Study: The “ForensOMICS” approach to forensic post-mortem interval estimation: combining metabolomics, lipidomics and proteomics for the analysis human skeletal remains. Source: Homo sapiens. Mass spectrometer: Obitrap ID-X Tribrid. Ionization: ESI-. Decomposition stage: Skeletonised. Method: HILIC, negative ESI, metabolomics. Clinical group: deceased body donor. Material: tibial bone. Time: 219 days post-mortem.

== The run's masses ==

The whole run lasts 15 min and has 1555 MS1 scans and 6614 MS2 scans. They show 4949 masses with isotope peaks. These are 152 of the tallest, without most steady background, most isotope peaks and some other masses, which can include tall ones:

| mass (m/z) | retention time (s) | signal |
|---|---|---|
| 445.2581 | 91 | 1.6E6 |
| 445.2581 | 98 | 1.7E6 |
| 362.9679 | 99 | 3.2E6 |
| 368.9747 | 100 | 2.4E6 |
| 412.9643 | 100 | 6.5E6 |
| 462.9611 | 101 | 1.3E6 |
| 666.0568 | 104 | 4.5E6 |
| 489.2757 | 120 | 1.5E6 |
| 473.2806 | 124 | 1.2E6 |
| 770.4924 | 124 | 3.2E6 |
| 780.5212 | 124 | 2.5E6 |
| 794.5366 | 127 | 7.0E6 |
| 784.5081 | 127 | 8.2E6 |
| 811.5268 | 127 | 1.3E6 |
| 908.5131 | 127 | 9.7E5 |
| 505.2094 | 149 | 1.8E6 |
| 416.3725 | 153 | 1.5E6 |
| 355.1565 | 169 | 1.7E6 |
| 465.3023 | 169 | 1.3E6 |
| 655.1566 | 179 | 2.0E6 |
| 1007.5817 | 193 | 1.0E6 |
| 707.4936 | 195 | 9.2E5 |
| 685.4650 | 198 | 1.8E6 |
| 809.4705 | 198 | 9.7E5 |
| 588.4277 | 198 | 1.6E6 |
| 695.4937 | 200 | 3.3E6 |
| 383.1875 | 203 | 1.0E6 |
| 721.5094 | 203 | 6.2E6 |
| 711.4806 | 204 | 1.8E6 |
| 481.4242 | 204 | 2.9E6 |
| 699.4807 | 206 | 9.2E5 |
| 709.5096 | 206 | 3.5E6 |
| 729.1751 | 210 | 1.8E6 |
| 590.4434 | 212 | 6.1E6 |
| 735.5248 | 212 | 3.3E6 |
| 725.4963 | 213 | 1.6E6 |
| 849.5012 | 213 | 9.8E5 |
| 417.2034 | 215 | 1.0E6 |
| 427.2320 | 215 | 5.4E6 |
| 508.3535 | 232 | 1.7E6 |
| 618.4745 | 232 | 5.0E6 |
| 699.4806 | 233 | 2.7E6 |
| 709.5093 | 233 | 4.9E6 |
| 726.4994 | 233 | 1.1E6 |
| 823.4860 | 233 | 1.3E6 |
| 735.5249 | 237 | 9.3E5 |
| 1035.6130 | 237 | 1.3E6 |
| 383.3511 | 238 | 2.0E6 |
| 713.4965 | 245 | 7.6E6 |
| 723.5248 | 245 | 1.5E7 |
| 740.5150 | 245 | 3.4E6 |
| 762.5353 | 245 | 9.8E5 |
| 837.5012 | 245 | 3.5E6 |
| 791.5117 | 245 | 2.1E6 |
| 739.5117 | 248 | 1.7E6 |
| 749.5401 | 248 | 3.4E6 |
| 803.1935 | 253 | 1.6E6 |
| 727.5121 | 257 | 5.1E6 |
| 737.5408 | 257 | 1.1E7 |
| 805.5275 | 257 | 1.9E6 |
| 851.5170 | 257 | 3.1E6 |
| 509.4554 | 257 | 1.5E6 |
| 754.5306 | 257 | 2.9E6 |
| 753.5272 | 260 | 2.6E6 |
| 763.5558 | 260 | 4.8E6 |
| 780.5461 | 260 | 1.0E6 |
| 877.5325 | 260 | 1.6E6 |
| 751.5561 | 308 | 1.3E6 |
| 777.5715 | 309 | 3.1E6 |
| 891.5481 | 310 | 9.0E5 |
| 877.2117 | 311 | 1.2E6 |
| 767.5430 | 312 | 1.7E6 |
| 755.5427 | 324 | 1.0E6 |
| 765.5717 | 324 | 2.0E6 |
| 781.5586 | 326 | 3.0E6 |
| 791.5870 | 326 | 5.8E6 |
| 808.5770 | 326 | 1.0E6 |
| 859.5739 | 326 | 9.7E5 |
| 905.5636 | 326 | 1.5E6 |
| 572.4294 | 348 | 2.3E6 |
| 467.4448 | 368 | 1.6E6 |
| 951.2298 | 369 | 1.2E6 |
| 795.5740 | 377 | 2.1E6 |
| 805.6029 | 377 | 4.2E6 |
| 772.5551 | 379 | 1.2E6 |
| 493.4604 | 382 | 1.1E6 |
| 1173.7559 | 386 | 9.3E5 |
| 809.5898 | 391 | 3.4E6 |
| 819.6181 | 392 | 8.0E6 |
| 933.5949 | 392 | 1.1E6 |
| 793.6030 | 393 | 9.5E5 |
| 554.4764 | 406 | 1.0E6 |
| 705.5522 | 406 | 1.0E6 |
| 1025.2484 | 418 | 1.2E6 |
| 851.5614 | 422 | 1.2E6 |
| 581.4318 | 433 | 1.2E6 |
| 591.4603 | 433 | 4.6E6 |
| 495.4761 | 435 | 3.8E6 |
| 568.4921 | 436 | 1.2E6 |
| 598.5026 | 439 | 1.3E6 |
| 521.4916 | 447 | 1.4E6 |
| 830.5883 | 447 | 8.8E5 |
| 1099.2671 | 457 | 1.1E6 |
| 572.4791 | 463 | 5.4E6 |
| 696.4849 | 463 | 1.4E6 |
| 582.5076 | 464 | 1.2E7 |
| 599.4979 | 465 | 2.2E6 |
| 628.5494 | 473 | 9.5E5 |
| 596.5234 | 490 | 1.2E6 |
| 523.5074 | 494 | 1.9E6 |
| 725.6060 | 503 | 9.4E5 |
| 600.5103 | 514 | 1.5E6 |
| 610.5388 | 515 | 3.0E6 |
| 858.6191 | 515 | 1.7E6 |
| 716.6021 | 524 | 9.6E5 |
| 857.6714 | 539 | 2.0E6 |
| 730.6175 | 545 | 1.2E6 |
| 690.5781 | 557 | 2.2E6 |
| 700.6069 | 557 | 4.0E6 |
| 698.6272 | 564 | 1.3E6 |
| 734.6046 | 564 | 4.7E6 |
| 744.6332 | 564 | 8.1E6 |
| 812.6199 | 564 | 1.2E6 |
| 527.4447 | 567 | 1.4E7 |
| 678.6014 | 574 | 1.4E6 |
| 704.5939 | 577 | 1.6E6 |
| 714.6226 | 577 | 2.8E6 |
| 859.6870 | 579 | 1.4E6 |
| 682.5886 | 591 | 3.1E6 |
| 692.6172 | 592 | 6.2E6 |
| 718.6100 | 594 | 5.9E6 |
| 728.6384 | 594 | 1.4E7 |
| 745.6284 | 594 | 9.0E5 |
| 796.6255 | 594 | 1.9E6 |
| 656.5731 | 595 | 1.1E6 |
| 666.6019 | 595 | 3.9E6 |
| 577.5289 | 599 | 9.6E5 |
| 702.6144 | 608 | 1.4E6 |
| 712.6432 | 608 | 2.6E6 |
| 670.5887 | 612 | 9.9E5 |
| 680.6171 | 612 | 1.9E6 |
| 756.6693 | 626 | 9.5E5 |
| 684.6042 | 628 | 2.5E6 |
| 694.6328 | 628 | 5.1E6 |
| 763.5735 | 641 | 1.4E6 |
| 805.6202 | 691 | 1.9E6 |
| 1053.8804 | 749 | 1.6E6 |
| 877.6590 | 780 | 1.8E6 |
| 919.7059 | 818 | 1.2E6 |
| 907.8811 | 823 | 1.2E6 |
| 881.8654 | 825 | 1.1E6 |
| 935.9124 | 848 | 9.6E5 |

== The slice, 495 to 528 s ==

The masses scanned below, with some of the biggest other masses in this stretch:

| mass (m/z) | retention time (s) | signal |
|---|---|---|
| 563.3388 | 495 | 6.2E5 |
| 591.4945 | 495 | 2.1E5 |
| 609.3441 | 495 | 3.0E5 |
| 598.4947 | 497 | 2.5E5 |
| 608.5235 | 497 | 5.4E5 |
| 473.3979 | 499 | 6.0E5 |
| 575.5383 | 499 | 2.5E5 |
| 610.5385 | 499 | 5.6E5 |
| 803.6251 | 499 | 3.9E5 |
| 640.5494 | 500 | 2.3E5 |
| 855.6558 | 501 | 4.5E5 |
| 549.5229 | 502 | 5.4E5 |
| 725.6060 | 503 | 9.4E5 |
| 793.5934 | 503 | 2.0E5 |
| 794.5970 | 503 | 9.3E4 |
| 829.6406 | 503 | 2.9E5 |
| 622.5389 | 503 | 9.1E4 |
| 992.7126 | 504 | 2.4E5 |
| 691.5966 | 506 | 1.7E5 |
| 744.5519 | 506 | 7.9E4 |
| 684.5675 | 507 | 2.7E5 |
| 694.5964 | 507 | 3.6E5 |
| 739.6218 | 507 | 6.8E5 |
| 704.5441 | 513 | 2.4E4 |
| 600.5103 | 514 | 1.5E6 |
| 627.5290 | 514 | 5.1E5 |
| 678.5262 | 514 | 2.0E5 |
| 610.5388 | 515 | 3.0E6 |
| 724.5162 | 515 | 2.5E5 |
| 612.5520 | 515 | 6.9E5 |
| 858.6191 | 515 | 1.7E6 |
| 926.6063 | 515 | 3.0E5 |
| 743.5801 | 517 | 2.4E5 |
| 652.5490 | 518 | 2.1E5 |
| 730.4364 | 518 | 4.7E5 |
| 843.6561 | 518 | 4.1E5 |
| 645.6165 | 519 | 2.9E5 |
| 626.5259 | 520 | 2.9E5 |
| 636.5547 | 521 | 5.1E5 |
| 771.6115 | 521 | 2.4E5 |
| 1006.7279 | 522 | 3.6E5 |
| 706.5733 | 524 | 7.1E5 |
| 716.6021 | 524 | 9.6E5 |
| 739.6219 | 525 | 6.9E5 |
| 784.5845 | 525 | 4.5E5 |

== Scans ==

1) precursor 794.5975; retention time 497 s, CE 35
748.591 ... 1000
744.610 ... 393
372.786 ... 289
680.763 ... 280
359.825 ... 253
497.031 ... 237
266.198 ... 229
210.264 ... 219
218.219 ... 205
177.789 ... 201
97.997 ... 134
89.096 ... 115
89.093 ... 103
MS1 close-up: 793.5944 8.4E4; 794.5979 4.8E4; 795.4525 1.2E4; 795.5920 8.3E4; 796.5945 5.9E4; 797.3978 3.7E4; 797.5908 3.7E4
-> Losses from the precursor: CH2O2 to 748.591. Formula: undetermined. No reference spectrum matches.

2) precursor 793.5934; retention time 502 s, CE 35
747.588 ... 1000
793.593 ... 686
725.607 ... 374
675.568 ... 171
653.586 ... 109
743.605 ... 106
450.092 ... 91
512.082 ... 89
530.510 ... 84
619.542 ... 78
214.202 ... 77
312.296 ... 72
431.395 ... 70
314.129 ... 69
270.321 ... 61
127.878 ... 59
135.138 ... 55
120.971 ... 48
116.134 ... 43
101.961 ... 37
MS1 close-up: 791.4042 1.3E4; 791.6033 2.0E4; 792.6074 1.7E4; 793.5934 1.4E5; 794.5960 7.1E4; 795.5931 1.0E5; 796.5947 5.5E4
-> Tentative composition C48H82NaO7-. This ion alone may not settle the call. Confidence 0.63.
Annotated peaks: 793.593 C48H82NaO7- (precursor); 747.588 C47H80NaO5- (loss of CH2O2)

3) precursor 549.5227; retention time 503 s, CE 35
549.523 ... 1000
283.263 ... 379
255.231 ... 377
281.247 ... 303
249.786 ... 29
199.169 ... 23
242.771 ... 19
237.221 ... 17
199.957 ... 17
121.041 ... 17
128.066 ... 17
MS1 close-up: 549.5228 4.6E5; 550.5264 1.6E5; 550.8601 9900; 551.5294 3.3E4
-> C36H69O3-; most likely C36H70O3 as [M-H]-. No structure assigned. Confidence 0.97.
Structure candidates for C36H70O3 [M-H]-, most likely first: 18-hydroxyoctadecyl (Z)-octadec-9-enoate, CCCCCCCCC=CCCCCCCCC(=O)OCCCCCCCCCCCCCCCCCCO 0.08; [(Z,12R)-12-hydroxyoctadec-9-enyl] octadecanoate, CCCCCCCCCCCCCCCCCC(=O)OCCCCCCCCC=CCC(O)CCCCCC 0.08; hexadecanoyl icosanoate, CCCCCCCCCCCCCCCCCCCC(=O)OC(=O)CCCCCCCCCCCCCCC 0.05; octadecanoyl octadecanoate, CCCCCCCCCCCCCCCCCC(=O)OC(=O)CCCCCCCCCCCCCCCCC 0.04; not listed 0.75
Annotated peaks: 549.523 C36H69O3- (precursor); 283.263 C18H35O2-; 281.247 C18H33O2-; 255.231 C16H31O2-; 237.221 C16H29O-; 199.169 C12H23O2-

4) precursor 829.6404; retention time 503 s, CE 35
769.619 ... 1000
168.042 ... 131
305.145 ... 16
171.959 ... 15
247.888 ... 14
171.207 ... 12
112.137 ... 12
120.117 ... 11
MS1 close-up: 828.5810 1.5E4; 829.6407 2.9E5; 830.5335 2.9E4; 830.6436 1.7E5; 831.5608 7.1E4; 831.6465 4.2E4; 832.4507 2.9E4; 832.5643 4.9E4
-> Fragments are those of a sphingomyelin. Mass fits SM 40:2;O2, C45H89N2O6P, as [M+HCOO]-.
Annotated peaks: 769.619 C44H86N2O6P- (loss of C2H4O2); 168.042 C4H11NO4P-

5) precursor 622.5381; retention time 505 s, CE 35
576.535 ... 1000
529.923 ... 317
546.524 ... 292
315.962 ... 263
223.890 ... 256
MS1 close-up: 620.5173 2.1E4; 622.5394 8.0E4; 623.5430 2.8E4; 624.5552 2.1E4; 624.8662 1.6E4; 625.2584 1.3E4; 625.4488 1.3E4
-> Tentative composition C38H72NO5-. Confidence 0.72.
Annotated peaks: 576.535 C37H70NO3- (loss of CH2O2); 546.524 C36H68NO2- (loss of C2H4O3)

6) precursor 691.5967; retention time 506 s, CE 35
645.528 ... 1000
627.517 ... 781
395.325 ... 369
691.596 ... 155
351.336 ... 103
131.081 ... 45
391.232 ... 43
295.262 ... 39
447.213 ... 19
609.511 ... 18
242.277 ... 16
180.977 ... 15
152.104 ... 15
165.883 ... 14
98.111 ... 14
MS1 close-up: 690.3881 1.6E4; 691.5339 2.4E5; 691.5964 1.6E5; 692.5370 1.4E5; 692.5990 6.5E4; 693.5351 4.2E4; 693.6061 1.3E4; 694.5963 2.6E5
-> Composition C42H79N2O5-; not identified further. Confidence 0.98. Likely class: Carboxylic acids and derivatives.
Annotated peaks: 691.596 C42H79N2O5- (precursor); 395.325 C23H43N2O3-; 351.336 C22H43N2O-; 131.081 C5H11N2O2-

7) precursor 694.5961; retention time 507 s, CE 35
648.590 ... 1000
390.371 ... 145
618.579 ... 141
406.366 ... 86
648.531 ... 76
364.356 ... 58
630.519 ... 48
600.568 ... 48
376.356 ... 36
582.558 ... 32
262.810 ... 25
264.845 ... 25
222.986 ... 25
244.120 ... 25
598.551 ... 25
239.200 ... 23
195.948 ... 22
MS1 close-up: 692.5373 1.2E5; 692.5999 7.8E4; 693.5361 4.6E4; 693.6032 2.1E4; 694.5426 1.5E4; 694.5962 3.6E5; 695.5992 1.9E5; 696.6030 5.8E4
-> Composition C42H80NO6-; not identified further. Confidence 1.00.
Annotated peaks: 648.590 C41H78NO4- (loss of CH2O2); 618.579 C40H76NO3- (loss of C2H4O3); 600.568 C40H74NO2- (loss of C2H6O4); 406.366 C26H48NO2-; 390.371 C26H48NO-; 364.356 C24H46NO-

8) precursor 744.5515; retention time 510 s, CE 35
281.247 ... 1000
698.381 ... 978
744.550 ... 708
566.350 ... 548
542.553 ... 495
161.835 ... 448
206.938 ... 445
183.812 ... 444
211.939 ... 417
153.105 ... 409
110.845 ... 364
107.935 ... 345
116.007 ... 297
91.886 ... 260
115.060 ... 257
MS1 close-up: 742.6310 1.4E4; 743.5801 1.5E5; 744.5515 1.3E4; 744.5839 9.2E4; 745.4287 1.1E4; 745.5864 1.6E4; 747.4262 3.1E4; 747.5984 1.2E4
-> Tentative composition C41H79NO8P-. This scan alone may not settle the call. Some main peaks are unassigned, so the spectrum may be mixed. The spectrum may be mixed.

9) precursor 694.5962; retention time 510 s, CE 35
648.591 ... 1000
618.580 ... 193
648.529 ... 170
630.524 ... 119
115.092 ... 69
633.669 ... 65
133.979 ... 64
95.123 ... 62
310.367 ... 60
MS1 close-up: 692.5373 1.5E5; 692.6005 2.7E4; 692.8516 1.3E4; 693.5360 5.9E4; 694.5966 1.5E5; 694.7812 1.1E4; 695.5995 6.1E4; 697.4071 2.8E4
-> Tentative composition C42H80NO6-. Confidence 0.86.
Annotated peaks: 648.591 C41H78NO4- (loss of CH2O2); 618.580 C40H76NO3- (loss of C2H4O3)

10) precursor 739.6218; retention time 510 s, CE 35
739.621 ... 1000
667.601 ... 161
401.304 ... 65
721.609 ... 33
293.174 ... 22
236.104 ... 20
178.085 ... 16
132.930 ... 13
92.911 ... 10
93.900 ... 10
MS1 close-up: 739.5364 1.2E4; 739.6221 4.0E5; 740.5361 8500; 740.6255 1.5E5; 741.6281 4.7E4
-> Tentative composition C48H83O5-. Confidence 0.54.
Annotated peaks: 739.621 C48H83O5- (precursor); 721.609 C48H81O4- (loss of H2O); 667.601 C45H79O3- (loss of C3H4O2); 401.304 C26H41O3-; 293.174 C17H25O4-

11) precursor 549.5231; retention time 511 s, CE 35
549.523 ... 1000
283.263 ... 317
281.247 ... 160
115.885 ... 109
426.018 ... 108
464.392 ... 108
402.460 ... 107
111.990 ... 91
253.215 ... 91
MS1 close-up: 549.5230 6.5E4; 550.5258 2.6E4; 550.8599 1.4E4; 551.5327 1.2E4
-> C36H69O3-; most likely C36H70O3 as [M-H]-. No structure assigned. This scan alone may not settle the call. Confidence 0.91.
Structure candidates for C36H70O3 [M-H]-, most likely first: 18-hydroxyoctadecyl (Z)-octadec-9-enoate, CCCCCCCCC=CCCCCCCCC(=O)OCCCCCCCCCCCCCCCCCCO 0.07; [(Z,12R)-12-hydroxyoctadec-9-enyl] octadecanoate, CCCCCCCCCCCCCCCCCC(=O)OCCCCCCCCC=CCC(O)CCCCCC 0.07; hexadecanoyl icosanoate, CCCCCCCCCCCCCCCCCCCC(=O)OC(=O)CCCCCCCCCCCCCCC 0.05; octadecanoyl octadecanoate, CCCCCCCCCCCCCCCCCC(=O)OC(=O)CCCCCCCCCCCCCCCCC 0.03; not listed 0.78
Annotated peaks: 549.523 C36H69O3- (precursor); 283.263 C18H35O2-; 281.247 C18H33O2-; 253.215 C16H29O2-

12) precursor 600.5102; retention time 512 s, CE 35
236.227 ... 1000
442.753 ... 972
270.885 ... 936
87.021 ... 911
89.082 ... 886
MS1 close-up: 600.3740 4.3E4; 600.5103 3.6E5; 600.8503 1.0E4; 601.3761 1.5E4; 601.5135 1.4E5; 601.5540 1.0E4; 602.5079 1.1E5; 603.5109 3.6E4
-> Tentative composition C36H71ClNO3-. This ion alone may not settle the call. Some main peaks are unassigned, so the spectrum may be mixed.

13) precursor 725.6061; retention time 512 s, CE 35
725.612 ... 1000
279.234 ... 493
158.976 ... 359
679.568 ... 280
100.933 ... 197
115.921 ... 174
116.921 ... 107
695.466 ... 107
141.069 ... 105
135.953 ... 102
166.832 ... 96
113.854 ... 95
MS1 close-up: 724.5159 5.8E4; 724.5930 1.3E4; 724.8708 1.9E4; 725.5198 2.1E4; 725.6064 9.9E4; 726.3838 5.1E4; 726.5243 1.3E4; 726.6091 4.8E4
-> Tentative composition C47H81O5-. This scan alone may not settle the call.

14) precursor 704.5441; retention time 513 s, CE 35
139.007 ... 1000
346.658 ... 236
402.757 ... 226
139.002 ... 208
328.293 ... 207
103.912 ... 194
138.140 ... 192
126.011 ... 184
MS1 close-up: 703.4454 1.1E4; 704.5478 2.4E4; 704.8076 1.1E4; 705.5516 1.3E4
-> Tentative composition C40H75NNaO7-. This ion alone may not settle the call. Some main peaks are unassigned, so the spectrum may be mixed.

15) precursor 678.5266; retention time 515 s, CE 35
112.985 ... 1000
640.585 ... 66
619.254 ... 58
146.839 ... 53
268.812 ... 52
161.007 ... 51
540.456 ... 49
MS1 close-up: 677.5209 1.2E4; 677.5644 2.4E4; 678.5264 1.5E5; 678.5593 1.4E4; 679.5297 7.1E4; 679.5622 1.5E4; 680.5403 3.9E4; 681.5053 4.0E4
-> Comes out with scan 12, and together they fit one molecule, C36H71NO3, as [M+Cl]- there and [M+CF3COO]- here. Without that clue: Composition C38H73NNaO7-; not identified further. This ion alone may not settle the call. Confidence 0.98.
Annotated peaks: 112.985 C2H2NaO4-

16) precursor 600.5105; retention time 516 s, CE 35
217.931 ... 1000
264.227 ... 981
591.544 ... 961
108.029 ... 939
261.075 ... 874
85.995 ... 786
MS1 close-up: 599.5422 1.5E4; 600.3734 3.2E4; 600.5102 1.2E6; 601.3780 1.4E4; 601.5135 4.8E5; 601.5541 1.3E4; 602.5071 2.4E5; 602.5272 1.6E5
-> Tentative composition C36H71ClNO3-. This ion alone may not settle the call. Some main peaks are unassigned, so the spectrum may be mixed.

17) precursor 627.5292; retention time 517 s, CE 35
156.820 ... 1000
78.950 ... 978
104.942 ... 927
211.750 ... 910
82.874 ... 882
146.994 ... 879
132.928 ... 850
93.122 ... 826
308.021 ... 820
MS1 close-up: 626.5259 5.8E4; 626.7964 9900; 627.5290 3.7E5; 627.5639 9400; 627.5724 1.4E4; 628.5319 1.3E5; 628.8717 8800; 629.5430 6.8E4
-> Comes out with scan 12, and together they fit one molecule, C36H71NO3, as [M+Cl]- there and [M+NO3]- here. From this scan alone: Reads as inorganic or metal-containing ion. Confidence 0.65.

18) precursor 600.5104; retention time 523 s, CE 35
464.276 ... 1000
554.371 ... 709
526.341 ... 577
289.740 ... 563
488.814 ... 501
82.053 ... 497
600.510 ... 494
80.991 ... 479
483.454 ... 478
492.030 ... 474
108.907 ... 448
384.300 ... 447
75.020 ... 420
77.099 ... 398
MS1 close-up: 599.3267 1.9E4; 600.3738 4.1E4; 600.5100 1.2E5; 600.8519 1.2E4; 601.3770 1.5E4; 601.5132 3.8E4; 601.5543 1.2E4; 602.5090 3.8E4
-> Tentative composition C36H71ClNO3-. This ion alone may not settle the call. Some main peaks are unassigned, so the spectrum may be mixed.

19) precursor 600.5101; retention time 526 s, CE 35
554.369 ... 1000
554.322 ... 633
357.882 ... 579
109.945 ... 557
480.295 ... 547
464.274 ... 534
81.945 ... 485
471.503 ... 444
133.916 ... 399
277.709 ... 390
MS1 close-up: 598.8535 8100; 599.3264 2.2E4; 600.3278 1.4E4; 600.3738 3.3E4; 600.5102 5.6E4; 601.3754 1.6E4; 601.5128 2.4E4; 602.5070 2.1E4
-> Tentative composition C36H71ClNO3-. This ion alone may not settle the call. Some main peaks are unassigned, so the spectrum may be mixed.

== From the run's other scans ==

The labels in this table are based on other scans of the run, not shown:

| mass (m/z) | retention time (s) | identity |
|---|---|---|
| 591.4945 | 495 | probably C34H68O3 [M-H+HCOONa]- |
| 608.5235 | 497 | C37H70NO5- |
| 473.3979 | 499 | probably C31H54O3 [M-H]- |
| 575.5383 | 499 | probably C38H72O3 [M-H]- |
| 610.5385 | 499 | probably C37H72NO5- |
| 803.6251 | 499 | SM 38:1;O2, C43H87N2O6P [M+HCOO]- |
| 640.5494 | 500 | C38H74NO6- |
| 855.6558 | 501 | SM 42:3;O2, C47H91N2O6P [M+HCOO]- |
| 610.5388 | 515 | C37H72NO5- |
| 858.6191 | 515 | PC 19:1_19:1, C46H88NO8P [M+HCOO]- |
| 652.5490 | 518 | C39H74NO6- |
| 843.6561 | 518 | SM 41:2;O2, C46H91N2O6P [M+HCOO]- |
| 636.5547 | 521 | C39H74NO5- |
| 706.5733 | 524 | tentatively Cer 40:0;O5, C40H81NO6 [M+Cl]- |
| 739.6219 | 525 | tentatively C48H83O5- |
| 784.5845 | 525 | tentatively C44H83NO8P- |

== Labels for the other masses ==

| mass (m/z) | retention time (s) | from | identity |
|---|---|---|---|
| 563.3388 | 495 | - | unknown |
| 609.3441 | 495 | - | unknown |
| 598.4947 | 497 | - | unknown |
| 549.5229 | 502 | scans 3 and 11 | probably C36H70O3 [M-H]- |
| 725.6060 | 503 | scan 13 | tentatively C47H81O5- |
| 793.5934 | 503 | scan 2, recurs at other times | tentatively C48H82NaO7- (perhaps background, or a peak's tail) |
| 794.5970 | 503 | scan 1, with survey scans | probably an isotope peak of 793.5934 |
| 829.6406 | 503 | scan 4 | SM 40:2;O2, C45H89N2O6P [M+HCOO]- |
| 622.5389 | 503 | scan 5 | tentatively C38H72NO5- |
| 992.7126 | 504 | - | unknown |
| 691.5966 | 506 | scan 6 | C42H79N2O5- |
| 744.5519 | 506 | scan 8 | tentatively C41H79NO8P- (the spectrum may be mixed) |
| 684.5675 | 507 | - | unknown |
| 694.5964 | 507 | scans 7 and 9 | C42H80NO6- |
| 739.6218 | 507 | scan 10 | tentatively C48H83O5- |
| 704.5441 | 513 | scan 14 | tentatively C40H75NNaO7- (the spectrum may be mixed) |
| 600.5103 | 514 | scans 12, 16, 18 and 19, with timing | probably [M+Cl]- of the molecule that gives 610.5388 (C36H71NO3) |
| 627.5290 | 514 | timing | probably [M+NO3]- of the molecule that gives 610.5388 (C36H71NO3) |
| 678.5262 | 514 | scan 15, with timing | probably [M+HCOO+HCOONa]- of the molecule that gives 610.5388 (C36H71NO3) |
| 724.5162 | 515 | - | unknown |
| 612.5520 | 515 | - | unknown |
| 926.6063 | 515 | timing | probably [M+HCOO+HCOONa]- of the molecule that gives 858.6191 (PC 19:1_19:1) |
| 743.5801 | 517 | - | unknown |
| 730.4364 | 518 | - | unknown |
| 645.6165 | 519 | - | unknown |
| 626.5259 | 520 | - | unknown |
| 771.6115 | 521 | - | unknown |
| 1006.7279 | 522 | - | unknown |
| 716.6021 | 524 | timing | probably [M+HCOO]- of the molecule that gives 706.5733 (tentatively Cer 40:0;O5) |

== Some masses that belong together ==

- At 515 s, 4 masses probably come from one molecule, C36H71NO3: 610.5388 [M+HCOO]-, 600.5103 [M+Cl]-, 627.5290 [M+NO3]- and 678.5262 [M+HCOO+HCOONa]-.
- At 515 s, 2 masses probably come from one molecule, PC 19:1_19:1 (C46H88NO8P): 858.6191 [M+HCOO]- and 926.6063 [M+HCOO+HCOONa]-.
- At 524 s, 2 masses probably come from one molecule, tentatively Cer 40:0;O5 (C40H81NO6): 706.5733 [M+Cl]- and 716.6021 [M+HCOO]-.